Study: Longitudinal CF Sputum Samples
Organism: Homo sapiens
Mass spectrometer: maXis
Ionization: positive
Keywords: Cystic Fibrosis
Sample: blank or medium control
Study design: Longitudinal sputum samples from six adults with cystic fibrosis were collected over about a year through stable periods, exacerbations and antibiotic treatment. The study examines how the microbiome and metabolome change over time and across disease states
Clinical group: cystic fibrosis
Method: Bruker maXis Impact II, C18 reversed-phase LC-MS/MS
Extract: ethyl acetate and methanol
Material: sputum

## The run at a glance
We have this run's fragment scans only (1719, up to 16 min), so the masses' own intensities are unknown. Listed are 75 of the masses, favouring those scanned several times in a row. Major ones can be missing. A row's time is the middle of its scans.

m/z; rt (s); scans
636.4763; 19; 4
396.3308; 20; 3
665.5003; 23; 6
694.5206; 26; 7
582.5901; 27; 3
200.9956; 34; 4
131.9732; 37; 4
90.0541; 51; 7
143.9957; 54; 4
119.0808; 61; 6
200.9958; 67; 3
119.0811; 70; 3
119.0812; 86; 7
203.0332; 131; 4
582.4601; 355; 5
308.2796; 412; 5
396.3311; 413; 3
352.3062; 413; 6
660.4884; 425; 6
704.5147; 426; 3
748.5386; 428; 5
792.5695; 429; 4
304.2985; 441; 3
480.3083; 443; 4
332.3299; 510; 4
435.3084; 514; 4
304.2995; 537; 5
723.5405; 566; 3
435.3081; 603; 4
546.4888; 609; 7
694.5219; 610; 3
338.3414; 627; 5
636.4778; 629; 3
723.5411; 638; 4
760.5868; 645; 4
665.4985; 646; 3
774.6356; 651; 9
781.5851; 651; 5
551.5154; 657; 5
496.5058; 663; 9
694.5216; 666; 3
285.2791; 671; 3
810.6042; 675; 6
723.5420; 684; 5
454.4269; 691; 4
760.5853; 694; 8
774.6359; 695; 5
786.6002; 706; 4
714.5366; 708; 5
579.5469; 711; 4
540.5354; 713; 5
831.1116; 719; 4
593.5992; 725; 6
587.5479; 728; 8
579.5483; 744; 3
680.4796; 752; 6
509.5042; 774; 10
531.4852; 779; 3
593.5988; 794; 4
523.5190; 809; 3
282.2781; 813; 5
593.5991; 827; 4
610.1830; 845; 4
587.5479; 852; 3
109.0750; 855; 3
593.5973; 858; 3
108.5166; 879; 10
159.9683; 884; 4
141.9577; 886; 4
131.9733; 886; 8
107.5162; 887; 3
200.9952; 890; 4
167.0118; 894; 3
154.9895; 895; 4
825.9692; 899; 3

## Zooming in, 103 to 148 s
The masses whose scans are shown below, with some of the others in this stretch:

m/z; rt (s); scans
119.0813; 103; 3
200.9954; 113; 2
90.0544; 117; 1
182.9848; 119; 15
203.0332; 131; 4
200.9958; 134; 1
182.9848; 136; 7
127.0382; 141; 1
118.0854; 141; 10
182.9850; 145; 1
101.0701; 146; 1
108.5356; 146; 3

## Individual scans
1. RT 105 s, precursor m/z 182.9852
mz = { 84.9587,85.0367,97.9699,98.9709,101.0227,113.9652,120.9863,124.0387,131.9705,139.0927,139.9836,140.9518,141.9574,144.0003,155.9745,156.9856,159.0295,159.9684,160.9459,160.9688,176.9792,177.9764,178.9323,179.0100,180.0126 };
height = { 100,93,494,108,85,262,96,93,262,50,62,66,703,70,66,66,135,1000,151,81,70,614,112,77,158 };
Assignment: Reads as inorganic or metal-containing ion.

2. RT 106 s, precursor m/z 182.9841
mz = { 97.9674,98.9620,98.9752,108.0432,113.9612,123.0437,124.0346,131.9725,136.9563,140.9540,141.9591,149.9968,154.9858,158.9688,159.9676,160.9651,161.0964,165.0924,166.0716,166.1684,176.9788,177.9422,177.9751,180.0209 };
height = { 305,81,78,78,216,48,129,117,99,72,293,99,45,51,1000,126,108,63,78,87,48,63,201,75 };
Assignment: Reads as inorganic or metal-containing ion.

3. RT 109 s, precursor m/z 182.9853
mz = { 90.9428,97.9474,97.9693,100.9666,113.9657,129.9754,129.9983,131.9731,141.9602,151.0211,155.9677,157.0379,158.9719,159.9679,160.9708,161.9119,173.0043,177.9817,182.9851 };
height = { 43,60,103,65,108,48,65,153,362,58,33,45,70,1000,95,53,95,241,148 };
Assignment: Reads as inorganic or metal-containing ion.

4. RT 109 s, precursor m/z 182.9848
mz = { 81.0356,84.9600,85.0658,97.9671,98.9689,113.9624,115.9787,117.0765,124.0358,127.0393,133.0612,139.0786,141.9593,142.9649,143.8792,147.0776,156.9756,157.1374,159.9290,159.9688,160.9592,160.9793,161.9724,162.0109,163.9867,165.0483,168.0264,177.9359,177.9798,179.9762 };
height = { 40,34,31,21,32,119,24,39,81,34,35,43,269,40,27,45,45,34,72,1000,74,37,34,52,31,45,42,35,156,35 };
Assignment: Reads as inorganic or metal-containing ion.

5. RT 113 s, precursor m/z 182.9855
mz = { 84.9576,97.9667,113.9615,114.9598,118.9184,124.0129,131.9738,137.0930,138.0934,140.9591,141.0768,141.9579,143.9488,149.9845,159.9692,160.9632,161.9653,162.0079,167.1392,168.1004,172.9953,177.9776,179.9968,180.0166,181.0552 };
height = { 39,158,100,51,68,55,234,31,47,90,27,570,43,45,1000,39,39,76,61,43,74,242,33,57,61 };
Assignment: Reads as inorganic or metal-containing ion.

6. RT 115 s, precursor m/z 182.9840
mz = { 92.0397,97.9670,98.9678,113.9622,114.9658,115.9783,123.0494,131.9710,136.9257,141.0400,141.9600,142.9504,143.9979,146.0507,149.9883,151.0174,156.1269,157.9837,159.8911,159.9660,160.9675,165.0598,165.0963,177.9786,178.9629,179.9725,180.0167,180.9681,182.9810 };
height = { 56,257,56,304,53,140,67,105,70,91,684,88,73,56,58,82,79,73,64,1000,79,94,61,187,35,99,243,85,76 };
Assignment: Reads as inorganic or metal-containing ion.

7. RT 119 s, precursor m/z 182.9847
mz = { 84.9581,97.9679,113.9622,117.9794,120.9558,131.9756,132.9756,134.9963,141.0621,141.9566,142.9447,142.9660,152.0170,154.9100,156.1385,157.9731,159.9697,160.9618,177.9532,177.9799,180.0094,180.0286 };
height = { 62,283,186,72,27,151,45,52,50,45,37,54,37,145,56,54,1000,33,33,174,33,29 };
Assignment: Reads as inorganic or metal-containing ion.

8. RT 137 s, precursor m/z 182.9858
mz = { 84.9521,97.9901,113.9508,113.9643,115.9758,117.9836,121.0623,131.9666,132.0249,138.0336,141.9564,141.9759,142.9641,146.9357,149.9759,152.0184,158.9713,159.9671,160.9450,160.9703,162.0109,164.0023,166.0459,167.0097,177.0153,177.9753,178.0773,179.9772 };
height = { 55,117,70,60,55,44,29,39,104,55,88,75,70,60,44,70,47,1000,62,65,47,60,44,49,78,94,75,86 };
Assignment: Reads as inorganic or metal-containing ion. A better scan would help confirm this.

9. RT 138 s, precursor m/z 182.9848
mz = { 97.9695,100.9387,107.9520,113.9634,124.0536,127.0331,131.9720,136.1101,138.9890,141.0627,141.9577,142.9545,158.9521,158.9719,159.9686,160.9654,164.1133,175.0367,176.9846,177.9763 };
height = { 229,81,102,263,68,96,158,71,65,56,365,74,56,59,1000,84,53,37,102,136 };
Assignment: Reads as inorganic or metal-containing ion.

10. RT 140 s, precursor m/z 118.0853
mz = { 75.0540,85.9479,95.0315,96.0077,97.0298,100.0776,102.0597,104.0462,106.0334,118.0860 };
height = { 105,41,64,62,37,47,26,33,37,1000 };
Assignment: Small ions: 75.0540 C2H7N2O+. No confident formula. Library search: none.

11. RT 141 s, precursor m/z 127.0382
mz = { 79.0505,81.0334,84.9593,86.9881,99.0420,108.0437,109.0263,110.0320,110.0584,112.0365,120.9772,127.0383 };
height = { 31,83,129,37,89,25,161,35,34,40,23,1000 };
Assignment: Ion formula probably C6H7O3+. A better scan would help confirm this.

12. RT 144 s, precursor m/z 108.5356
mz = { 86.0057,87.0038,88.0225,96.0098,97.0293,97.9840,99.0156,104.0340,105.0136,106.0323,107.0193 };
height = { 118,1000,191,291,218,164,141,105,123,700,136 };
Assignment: No confident formula. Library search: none.

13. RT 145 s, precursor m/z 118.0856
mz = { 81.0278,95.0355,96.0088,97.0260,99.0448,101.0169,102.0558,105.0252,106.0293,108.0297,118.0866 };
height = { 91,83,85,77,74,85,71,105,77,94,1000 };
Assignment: Ion formula probably C5H12NO2+.

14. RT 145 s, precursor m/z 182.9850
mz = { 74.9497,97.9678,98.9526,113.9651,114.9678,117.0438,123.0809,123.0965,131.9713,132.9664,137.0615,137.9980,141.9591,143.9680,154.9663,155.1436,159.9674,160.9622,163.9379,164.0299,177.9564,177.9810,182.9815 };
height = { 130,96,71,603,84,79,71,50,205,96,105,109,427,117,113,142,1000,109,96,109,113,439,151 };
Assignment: Reads as inorganic or metal-containing ion.

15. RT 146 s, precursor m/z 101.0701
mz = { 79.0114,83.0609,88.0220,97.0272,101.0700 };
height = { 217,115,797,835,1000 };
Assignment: Ion C4H9N2O+, likely [M+H]+ of C4H8N2O; structure open. Much of the strong signal is not assigned to this ion.

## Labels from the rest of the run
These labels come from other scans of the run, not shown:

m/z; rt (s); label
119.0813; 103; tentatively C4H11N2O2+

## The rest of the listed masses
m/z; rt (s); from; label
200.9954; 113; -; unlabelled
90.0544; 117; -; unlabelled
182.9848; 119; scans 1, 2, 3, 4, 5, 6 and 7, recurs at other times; probably an inorganic or metal-containing ion (perhaps background, or a peak's tail)
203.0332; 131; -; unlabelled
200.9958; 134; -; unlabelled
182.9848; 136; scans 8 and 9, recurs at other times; probably an inorganic or metal-containing ion (perhaps background, or a peak's tail)
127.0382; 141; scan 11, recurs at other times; tentatively C6H7O3+ (perhaps background, or a peak's tail)
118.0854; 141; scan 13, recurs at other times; tentatively C5H12NO2+ (perhaps background, or a peak's tail)
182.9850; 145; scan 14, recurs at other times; probably an inorganic or metal-containing ion (perhaps background, or a peak's tail)
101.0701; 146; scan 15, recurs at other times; probably C4H8N2O [M+H]+ (the spectrum may be mixed) (perhaps background, or a peak's tail)
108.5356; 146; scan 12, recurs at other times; unlabelled (perhaps background, or a peak's tail)